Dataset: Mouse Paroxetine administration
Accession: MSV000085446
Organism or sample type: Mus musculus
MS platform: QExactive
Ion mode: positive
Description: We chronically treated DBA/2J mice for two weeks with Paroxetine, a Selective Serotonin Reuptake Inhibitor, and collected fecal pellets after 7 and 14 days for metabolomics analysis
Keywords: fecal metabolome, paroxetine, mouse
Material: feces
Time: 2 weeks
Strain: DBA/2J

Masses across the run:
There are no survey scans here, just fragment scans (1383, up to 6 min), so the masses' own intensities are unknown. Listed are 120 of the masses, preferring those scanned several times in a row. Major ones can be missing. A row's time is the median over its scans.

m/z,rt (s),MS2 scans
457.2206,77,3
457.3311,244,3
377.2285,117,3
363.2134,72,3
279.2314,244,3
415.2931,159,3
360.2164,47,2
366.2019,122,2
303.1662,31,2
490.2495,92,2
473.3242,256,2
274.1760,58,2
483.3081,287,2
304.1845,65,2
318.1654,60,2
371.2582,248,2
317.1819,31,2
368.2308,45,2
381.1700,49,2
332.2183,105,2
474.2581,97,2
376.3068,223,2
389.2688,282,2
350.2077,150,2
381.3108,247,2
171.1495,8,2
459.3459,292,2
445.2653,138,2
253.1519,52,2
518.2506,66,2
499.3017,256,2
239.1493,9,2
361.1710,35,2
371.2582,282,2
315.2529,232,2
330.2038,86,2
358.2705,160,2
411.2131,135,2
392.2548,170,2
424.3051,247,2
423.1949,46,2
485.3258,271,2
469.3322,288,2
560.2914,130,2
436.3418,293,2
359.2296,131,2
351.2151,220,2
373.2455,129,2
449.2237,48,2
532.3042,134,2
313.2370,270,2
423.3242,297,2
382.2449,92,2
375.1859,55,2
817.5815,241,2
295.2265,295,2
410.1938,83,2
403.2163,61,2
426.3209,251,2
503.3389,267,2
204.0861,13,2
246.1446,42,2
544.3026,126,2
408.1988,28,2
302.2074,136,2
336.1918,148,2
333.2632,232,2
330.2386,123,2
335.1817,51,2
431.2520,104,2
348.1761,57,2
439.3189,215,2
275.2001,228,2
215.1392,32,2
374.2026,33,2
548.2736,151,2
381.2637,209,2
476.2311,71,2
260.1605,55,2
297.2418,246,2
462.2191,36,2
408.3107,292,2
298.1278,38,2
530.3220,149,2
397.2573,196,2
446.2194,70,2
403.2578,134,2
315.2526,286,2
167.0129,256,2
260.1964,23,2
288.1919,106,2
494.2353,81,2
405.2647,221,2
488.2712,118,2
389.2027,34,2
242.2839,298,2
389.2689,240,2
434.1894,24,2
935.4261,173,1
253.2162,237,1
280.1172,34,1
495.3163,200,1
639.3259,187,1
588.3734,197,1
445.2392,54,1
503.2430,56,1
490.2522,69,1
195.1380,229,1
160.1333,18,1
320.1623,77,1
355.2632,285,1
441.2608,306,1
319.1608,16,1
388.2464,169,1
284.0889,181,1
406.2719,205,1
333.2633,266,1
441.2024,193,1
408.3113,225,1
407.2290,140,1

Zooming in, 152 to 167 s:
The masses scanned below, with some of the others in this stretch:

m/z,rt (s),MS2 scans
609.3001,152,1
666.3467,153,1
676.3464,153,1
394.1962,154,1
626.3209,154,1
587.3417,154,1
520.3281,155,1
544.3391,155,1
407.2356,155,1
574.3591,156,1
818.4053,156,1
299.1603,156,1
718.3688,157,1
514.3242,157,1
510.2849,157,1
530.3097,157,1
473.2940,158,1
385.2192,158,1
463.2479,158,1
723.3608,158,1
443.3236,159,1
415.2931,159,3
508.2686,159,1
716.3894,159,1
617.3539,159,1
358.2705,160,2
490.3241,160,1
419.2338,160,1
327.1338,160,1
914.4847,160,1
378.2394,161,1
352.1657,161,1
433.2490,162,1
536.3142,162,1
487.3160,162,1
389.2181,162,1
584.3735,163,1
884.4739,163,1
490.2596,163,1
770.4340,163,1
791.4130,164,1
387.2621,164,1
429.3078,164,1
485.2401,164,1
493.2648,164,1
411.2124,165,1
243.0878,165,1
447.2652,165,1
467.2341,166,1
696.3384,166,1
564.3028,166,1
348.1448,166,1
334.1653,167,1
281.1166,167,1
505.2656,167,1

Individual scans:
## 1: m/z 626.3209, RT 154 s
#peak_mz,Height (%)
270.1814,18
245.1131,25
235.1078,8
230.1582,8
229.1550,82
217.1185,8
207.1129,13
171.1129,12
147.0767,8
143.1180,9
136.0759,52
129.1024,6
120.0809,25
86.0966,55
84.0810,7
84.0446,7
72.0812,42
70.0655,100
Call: Low-mass fragments fit 86.0966 C5H12N+, 84.0810 C5H10N+, 84.0446 C4H6NO+, 72.0812 C4H10N+, 70.0655 C4H8N+. Often a marker: 86.0966 (leucine or isoleucine immonium), 70.0655 (proline immonium); isomers are possible. No confident formula. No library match.

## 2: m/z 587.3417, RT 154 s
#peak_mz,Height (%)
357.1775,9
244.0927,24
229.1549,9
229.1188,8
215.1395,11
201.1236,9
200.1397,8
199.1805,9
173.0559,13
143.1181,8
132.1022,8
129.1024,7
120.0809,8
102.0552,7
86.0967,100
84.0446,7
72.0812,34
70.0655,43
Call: Best ion formula, uncertain: C26H47N6O9+. This scan alone may not settle the call. Confidence 0.74.
Peak formulas, by exact mass: m/z 70.0655 C4H8N+; m/z 72.0812 C4H10N+; m/z 84.0446 C4H6NO+; m/z 86.0967 C5H12N+; m/z 102.0552 C4H8NO2+; m/z 132.1022 C6H14NO2+; m/z 143.1181 C7H15N2O+; m/z 173.0559 C6H9N2O4+; m/z 199.1805 C11H23N2O+; m/z 200.1397 C9H18N3O2+; m/z 201.1236 C9H17N2O3+; m/z 215.1395 C10H19N2O3+; m/z 229.1549 C11H21N2O3+; m/z 244.0927 C9H14N3O5+; m/z 357.1775 C15H25N4O6+

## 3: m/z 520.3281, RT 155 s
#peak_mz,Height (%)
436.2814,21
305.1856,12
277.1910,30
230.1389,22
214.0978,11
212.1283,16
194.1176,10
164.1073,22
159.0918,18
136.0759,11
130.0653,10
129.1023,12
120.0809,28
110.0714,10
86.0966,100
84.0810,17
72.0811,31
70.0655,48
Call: Low-mass fragments fit 159.0918 C10H11N2+, 130.0653 C9H8N+, 86.0966 C5H12N+, 84.0810 C5H10N+, 72.0811 C4H10N+, 70.0655 C4H8N+. Often a marker: 159.0918 (tryptophan immonium), 86.0966 (leucine or isoleucine immonium), 84.0810 (lysine or pipecolate immonium); isomers are possible. No confident formula. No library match.

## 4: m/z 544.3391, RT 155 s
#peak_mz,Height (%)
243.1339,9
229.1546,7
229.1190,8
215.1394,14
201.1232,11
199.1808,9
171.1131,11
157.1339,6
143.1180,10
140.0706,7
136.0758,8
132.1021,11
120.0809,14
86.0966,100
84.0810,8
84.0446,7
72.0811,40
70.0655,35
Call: Low-mass fragments fit 86.0966 C5H12N+, 84.0810 C5H10N+, 84.0446 C4H6NO+, 72.0811 C4H10N+, 70.0655 C4H8N+. Often a marker: 86.0966 (leucine or isoleucine immonium), 70.0655 (proline immonium); isomers are possible. No confident formula. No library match.

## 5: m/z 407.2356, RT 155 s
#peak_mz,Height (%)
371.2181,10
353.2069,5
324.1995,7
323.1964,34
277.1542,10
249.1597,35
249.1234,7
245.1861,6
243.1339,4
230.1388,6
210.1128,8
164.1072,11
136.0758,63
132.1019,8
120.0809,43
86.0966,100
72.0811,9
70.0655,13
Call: Low-mass fragments fit 86.0966 C5H12N+, 72.0811 C4H10N+, 70.0655 C4H8N+. Often a marker: 86.0966 (leucine or isoleucine immonium); isomers are possible. No confident formula. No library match.

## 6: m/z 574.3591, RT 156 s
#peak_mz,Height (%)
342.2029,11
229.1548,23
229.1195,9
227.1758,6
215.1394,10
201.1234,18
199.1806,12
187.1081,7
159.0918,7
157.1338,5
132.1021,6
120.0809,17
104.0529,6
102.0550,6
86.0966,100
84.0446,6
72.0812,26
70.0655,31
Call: Low-mass fragments fit 159.0918 C10H11N2+, 102.0550 C4H8NO2+, 86.0966 C5H12N+, 84.0446 C4H6NO+, 72.0812 C4H10N+, 70.0655 C4H8N+. Often a marker: 86.0966 (leucine or isoleucine immonium), 70.0655 (proline immonium); isomers are possible. No confident formula. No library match.

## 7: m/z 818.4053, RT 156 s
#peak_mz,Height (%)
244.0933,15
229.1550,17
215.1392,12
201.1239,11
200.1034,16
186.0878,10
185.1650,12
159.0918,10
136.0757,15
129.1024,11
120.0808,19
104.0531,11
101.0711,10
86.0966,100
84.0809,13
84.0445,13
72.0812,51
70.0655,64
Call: Low-mass fragments fit 159.0918 C10H11N2+, 101.0711 C4H9N2O+, 86.0966 C5H12N+, 84.0809 C5H10N+, 84.0445 C4H6NO+, 72.0812 C4H10N+, 70.0655 C4H8N+. Often a marker: 86.0966 (leucine or isoleucine immonium), 70.0655 (proline immonium); isomers are possible. No confident formula. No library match.

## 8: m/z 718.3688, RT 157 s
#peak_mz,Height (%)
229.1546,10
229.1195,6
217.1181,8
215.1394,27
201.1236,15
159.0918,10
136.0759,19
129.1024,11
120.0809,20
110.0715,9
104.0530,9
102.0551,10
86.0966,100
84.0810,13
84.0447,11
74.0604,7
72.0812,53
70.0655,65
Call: Low-mass fragments fit 159.0918 C10H11N2+, 102.0551 C4H8NO2+, 86.0966 C5H12N+, 84.0810 C5H10N+, 84.0447 C4H6NO+, 74.0604 C3H8NO+, 72.0812 C4H10N+, 70.0655 C4H8N+. Often a marker: 86.0966 (leucine or isoleucine immonium), 70.0655 (proline immonium); isomers are possible. No confident formula. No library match.

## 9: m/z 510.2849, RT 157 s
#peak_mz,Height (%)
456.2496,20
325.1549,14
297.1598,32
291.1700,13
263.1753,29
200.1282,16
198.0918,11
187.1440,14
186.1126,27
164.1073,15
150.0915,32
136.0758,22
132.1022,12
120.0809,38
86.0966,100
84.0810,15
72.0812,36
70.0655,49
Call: Low-mass fragments fit 86.0966 C5H12N+, 84.0810 C5H10N+, 72.0812 C4H10N+, 70.0655 C4H8N+. Often a marker: 84.0810 (lysine or pipecolate immonium), 70.0655 (proline immonium); isomers are possible. No confident formula. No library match.

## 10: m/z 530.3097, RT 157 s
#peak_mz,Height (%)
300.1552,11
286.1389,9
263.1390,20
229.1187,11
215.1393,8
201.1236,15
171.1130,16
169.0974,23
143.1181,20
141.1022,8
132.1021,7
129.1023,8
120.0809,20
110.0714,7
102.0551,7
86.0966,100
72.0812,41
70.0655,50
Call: Low-mass fragments fit 102.0551 C4H8NO2+, 86.0966 C5H12N+, 72.0812 C4H10N+, 70.0655 C4H8N+. Often a marker: 86.0966 (leucine or isoleucine immonium), 70.0655 (proline immonium); isomers are possible. No confident formula. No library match.

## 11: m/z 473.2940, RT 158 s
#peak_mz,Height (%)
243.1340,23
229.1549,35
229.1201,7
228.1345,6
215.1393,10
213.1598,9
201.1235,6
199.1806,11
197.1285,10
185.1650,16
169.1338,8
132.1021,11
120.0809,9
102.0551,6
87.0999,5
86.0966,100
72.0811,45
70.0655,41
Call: Best ion formula, uncertain: C22H41N4O7+. This scan alone may not settle the call. Confidence 0.68.
Peak formulas, by exact mass: m/z 70.0655 C4H8N+; m/z 72.0811 C4H10N+; m/z 86.0966 C5H12N+; m/z 102.0551 C4H8NO2+; m/z 132.1021 C6H14NO2+; m/z 169.1338 C9H17N2O+; m/z 185.1650 C10H21N2O+; m/z 197.1285 C10H17N2O2+; m/z 199.1806 C11H23N2O+; m/z 201.1235 C9H17N2O3+; m/z 213.1598 C11H21N2O2+; m/z 215.1393 C10H19N2O3+; m/z 228.1345 C10H18N3O3+; m/z 229.1549 C11H21N2O3+; m/z 243.1340 C11H19N2O4+

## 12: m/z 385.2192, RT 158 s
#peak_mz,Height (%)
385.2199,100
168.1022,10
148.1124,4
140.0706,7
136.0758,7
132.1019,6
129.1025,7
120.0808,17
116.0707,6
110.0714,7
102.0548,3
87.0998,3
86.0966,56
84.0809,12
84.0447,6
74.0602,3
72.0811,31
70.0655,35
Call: Low-mass fragments fit 148.1124 C10H14N+, 116.0707 C5H10NO2+, 102.0548 C4H8NO2+, 86.0966 C5H12N+, 84.0809 C5H10N+, 84.0447 C4H6NO+, 74.0602 C3H8NO+, 72.0811 C4H10N+, 70.0655 C4H8N+. Often a marker: 86.0966 (leucine or isoleucine immonium), 84.0809 (lysine or pipecolate immonium), 70.0655 (proline immonium); isomers are possible. No confident formula. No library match.

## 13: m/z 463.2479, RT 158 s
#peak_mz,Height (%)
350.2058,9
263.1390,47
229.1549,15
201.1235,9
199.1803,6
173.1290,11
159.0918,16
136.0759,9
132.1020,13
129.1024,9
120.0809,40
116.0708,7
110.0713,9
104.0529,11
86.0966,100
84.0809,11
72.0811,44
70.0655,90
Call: Low-mass fragments fit 159.0918 C10H11N2+, 116.0708 C5H10NO2+, 86.0966 C5H12N+, 84.0809 C5H10N+, 72.0811 C4H10N+, 70.0655 C4H8N+. Often a marker: 159.0918 (tryptophan immonium), 86.0966 (leucine or isoleucine immonium), 70.0655 (proline immonium); isomers are possible. No confident formula. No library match.

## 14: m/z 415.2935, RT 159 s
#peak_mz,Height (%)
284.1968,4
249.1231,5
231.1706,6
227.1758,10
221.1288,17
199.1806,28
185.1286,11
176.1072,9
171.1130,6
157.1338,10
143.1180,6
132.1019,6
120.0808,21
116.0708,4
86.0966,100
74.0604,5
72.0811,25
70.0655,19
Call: Likely formula C20H38N4O5 ([M+H]+, ion C20H39N4O5+). Confidence 0.95.
Peak formulas, by exact mass: m/z 70.0655 C4H8N+; m/z 72.0811 C4H10N+; m/z 74.0604 C3H8NO+; m/z 86.0966 C5H12N+; m/z 116.0708 C5H10NO2+; m/z 132.1019 C6H14NO2+; m/z 143.1180 C7H15N2O+; m/z 157.1338 C8H17N2O+; m/z 171.1130 C8H15N2O2+; m/z 176.1072 C11H14NO+; m/z 185.1286 C9H17N2O2+; m/z 199.1806 C11H23N2O+; m/z 221.1288 C12H17N2O2+; m/z 227.1758 C12H23N2O2+ (C8H16N2O3 lost); m/z 231.1706 C11H23N2O3+ (C9H16N2O2 lost); m/z 284.1968 C14H26N3O3+ (C6H13NO2 lost)

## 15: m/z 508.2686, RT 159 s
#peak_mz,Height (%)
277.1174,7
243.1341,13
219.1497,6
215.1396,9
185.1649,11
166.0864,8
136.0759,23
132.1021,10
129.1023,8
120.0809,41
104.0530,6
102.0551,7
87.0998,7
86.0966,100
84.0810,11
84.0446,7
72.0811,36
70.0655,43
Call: Low-mass fragments fit 102.0551 C4H8NO2+, 86.0966 C5H12N+, 84.0810 C5H10N+, 84.0446 C4H6NO+, 72.0811 C4H10N+, 70.0655 C4H8N+. Often a marker: 86.0966 (leucine or isoleucine immonium), 70.0655 (proline immonium); isomers are possible. No confident formula. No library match.

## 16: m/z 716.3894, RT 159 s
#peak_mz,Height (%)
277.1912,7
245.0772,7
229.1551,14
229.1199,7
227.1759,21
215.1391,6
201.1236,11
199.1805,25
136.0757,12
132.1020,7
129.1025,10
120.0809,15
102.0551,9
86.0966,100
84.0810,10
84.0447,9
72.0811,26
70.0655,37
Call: Low-mass fragments fit 102.0551 C4H8NO2+, 86.0966 C5H12N+, 84.0810 C5H10N+, 84.0447 C4H6NO+, 72.0811 C4H10N+, 70.0655 C4H8N+. Often a marker: 86.0966 (leucine or isoleucine immonium), 70.0655 (proline immonium); isomers are possible. No confident formula. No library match.

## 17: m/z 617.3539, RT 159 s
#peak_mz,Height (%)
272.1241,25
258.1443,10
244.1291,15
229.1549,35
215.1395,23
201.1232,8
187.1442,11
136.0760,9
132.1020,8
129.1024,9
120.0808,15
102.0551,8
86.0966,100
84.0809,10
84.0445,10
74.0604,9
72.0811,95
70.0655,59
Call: Best ion formula, uncertain: C27H49N6O10+. Confidence 0.59.
Peak formulas, by exact mass: m/z 70.0655 C4H8N+; m/z 72.0811 C4H10N+; m/z 74.0604 C3H8NO+; m/z 84.0445 C4H6NO+; m/z 84.0809 C5H10N+; m/z 86.0966 C5H12N+; m/z 102.0551 C4H8NO2+; m/z 132.1020 C6H14NO2+; m/z 136.0760 C8H10NO+; m/z 187.1442 C9H19N2O2+; m/z 201.1232 C9H17N2O3+; m/z 215.1395 C10H19N2O3+; m/z 229.1549 C11H21N2O3+; m/z 244.1291 C10H18N3O4+; m/z 258.1443 C11H20N3O4+; m/z 272.1241 C11H18N3O5+

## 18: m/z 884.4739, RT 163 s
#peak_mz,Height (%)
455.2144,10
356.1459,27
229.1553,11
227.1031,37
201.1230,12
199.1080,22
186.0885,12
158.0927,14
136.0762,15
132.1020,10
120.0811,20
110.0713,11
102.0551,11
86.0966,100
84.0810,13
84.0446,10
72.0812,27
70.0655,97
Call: Likely formula C39H65N9O14 ([M+H]+, ion C39H66N9O14+). Confidence 0.76. Likely class: Carboxylic acids and derivatives.
Peak formulas, by exact mass: m/z 70.0655 C4H8N+; m/z 72.0812 C4H10N+; m/z 84.0446 C4H6NO+; m/z 84.0810 C5H10N+; m/z 86.0966 C5H12N+; m/z 102.0551 C4H8NO2+; m/z 110.0713 C5H8N3+; m/z 132.1020 C6H14NO2+; m/z 136.0762 C8H10NO+; m/z 158.0927 C6H12N3O2+; m/z 199.1080 C9H15N2O3+; m/z 201.1230 C9H17N2O3+; m/z 229.1553 C11H21N2O3+

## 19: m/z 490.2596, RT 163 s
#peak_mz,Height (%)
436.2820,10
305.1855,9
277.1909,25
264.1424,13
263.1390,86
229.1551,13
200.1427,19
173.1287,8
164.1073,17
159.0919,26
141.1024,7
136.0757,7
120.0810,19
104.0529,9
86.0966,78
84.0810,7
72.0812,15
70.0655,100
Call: Low-mass fragments fit 159.0919 C10H11N2+, 86.0966 C5H12N+, 84.0810 C5H10N+, 72.0812 C4H10N+, 70.0655 C4H8N+. Often a marker: 159.0919 (tryptophan immonium), 86.0966 (leucine or isoleucine immonium), 70.0655 (proline immonium); isomers are possible. No confident formula. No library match.

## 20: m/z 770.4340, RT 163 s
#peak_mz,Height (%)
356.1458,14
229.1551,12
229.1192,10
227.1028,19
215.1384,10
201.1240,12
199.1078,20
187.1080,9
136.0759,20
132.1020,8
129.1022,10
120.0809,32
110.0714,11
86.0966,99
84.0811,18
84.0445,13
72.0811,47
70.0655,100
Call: Low-mass fragments fit 86.0966 C5H12N+, 84.0811 C5H10N+, 84.0445 C4H6NO+, 72.0811 C4H10N+, 70.0655 C4H8N+. Often a marker: 86.0966 (leucine or isoleucine immonium), 84.0811 (lysine or pipecolate immonium), 70.0655 (proline immonium); isomers are possible. No confident formula. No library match.

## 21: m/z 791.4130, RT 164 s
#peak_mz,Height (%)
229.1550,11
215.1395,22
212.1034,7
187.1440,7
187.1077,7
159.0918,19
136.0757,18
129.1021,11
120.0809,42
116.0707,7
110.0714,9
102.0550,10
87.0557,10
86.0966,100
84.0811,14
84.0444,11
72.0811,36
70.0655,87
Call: Low-mass fragments fit 159.0918 C10H11N2+, 116.0707 C5H10NO2+, 102.0550 C4H8NO2+, 87.0557 C3H7N2O+, 86.0966 C5H12N+, 84.0811 C5H10N+, 84.0444 C4H6NO+, 72.0811 C4H10N+, 70.0655 C4H8N+. Often a marker: 159.0918 (tryptophan immonium), 86.0966 (leucine or isoleucine immonium), 70.0655 (proline immonium); isomers are possible. No confident formula. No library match.

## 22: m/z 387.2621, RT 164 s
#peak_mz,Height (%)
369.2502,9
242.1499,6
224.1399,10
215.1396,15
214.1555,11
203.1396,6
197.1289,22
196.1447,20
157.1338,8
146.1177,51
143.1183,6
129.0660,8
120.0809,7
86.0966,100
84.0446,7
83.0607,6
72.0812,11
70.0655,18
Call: Best ion formula, uncertain: C18H35N4O5+. This scan alone may not settle the call. Confidence 0.51.
Peak formulas, by exact mass: m/z 70.0655 C4H8N+; m/z 72.0812 C4H10N+; m/z 83.0607 C4H7N2+; m/z 84.0446 C4H6NO+; m/z 86.0966 C5H12N+; m/z 129.0660 C5H9N2O2+; m/z 143.1183 C7H15N2O+; m/z 146.1177 C7H16NO2+; m/z 157.1338 C8H17N2O+; m/z 196.1447 C10H18N3O+ (C8H17NO4 lost); m/z 197.1289 C10H17N2O2+ (C8H18N2O3 lost); m/z 203.1396 C9H19N2O3+ (C9H16N2O2 lost); m/z 214.1555 C10H20N3O2+ (C8H15NO3 lost); m/z 215.1396 C10H19N2O3+ (C8H16N2O2 lost); m/z 224.1399 C11H18N3O2+ (C7H17NO3 lost); m/z 242.1499 C11H20N3O3+ (C7H15NO2 lost); m/z 369.2502 C18H33N4O4+ (H2O lost)

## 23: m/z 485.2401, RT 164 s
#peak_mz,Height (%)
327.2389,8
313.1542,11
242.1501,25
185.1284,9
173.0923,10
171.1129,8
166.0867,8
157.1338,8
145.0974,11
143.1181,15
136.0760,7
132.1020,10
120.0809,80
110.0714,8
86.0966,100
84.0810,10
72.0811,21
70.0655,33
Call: Best ion formula, uncertain: C23H34N4NaO6+. This ion alone may not settle the call. Confidence 0.58.
Peak formulas, by exact mass: m/z 70.0655 C4H8N+; m/z 72.0811 C4H10N+; m/z 84.0810 C5H10N+; m/z 86.0966 C5H12N+; m/z 110.0714 C5H8N3+; m/z 132.1020 C6H14NO2+; m/z 136.0760 C8H10NO+; m/z 143.1181 C7H15N2O+; m/z 145.0974 C6H13N2O2+; m/z 157.1338 C8H17N2O+; m/z 166.0867 C9H12NO2+; m/z 171.1129 C8H15N2O2+; m/z 173.0923 C7H13N2O3+; m/z 185.1284 C9H17N2O2+; m/z 242.1501 C11H20N3O3+

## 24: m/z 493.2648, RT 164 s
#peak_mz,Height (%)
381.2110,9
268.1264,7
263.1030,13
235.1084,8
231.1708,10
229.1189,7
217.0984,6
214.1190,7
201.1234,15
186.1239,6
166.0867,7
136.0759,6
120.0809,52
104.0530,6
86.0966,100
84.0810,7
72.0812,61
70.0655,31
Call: Likely formula C24H36N4O7 ([M+H]+, ion C24H37N4O7+). Confidence 0.79.
Peak formulas, by exact mass: m/z 70.0655 C4H8N+; m/z 72.0812 C4H10N+; m/z 84.0810 C5H10N+; m/z 86.0966 C5H12N+; m/z 136.0759 C8H10NO+; m/z 166.0867 C9H12NO2+; m/z 186.1239 C8H16N3O2+; m/z 201.1234 C9H17N2O3+; m/z 214.1190 C9H16N3O3+; m/z 217.0984 C12H13N2O2+; m/z 229.1189 C10H17N2O4+; m/z 231.1708 C11H23N2O3+; m/z 235.1084 C12H15N2O3+; m/z 263.1030 C13H15N2O4+

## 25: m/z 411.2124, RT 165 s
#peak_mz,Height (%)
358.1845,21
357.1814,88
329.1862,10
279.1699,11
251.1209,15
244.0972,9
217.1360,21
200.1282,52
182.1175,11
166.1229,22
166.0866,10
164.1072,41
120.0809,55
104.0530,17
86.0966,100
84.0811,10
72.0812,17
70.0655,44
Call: Neutral losses: 3 H2O to 357.1814, C5H8O4 to 279.1699. Formula candidates: C20H31N2O7+, score 0.68. The first would be C20H30N2O7 as [M+H]+. Under C20H31N2O7+: assigned ions: 357.1814 C20H25N2O4+, 329.1862 C19H25N2O3+, 279.1699 C15H23N2O3+, 200.1282 C10H18NO3+, 182.1175 C10H16NO2+, 166.1229 C10H16NO+, 166.0866 C9H12NO2+, 164.1072 C10H14NO+, 86.0966 C5H12N+, 84.0811 C5H10N+, 72.0812 C4H10N+, 70.0655 C4H8N+. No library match.

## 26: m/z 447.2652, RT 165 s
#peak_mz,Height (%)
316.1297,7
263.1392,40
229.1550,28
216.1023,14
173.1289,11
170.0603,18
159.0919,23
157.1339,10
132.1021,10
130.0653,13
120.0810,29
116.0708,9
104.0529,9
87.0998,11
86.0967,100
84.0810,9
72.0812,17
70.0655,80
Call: Low-mass fragments fit 159.0919 C10H11N2+, 130.0653 C9H8N+, 116.0708 C5H10NO2+, 86.0967 C5H12N+, 84.0810 C5H10N+, 72.0812 C4H10N+, 70.0655 C4H8N+. Often a marker: 159.0919 (tryptophan immonium), 86.0967 (leucine or isoleucine immonium), 70.0655 (proline immonium); isomers are possible. Formula candidates: C28H35N2O3+, score 0.11. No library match.

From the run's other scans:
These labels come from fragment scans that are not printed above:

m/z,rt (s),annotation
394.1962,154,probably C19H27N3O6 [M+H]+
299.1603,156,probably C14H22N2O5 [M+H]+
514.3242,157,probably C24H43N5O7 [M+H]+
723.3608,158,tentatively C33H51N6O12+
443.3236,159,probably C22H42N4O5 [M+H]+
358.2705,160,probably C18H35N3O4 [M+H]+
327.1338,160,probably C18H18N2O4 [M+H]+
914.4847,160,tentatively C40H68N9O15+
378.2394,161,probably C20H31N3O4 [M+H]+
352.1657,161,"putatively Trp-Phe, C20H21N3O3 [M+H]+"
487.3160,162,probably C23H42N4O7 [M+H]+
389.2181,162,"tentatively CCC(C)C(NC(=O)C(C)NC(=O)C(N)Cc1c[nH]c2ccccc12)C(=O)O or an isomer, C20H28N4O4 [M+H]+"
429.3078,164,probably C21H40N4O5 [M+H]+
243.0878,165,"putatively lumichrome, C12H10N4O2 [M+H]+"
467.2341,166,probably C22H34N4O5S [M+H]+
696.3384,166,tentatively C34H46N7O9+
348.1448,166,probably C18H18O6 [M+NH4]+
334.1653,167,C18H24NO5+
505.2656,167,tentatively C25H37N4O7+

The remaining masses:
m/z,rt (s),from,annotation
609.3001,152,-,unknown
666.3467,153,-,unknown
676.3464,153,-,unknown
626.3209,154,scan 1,unknown
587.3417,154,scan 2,tentatively C26H47N6O9+
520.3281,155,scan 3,unknown
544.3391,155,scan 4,unknown
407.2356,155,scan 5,unknown
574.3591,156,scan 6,unknown
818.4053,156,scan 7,unknown
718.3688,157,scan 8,unknown
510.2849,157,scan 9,unknown
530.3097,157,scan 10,unknown
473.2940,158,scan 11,tentatively C22H41N4O7+
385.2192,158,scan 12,unknown
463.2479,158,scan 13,unknown
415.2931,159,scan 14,probably C20H38N4O5 [M+H]+
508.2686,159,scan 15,unknown
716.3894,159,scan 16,unknown
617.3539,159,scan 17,tentatively C27H49N6O10+
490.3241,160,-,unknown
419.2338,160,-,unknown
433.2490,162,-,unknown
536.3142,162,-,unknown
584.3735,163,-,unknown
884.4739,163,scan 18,probably C39H65N9O14 [M+H]+
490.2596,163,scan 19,unknown
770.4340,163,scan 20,unknown
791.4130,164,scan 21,unknown
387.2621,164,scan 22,tentatively C18H35N4O5+
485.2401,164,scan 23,tentatively C23H34N4NaO6+
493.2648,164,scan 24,probably C24H36N4O7 [M+H]+
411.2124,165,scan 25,unknown
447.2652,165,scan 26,unknown
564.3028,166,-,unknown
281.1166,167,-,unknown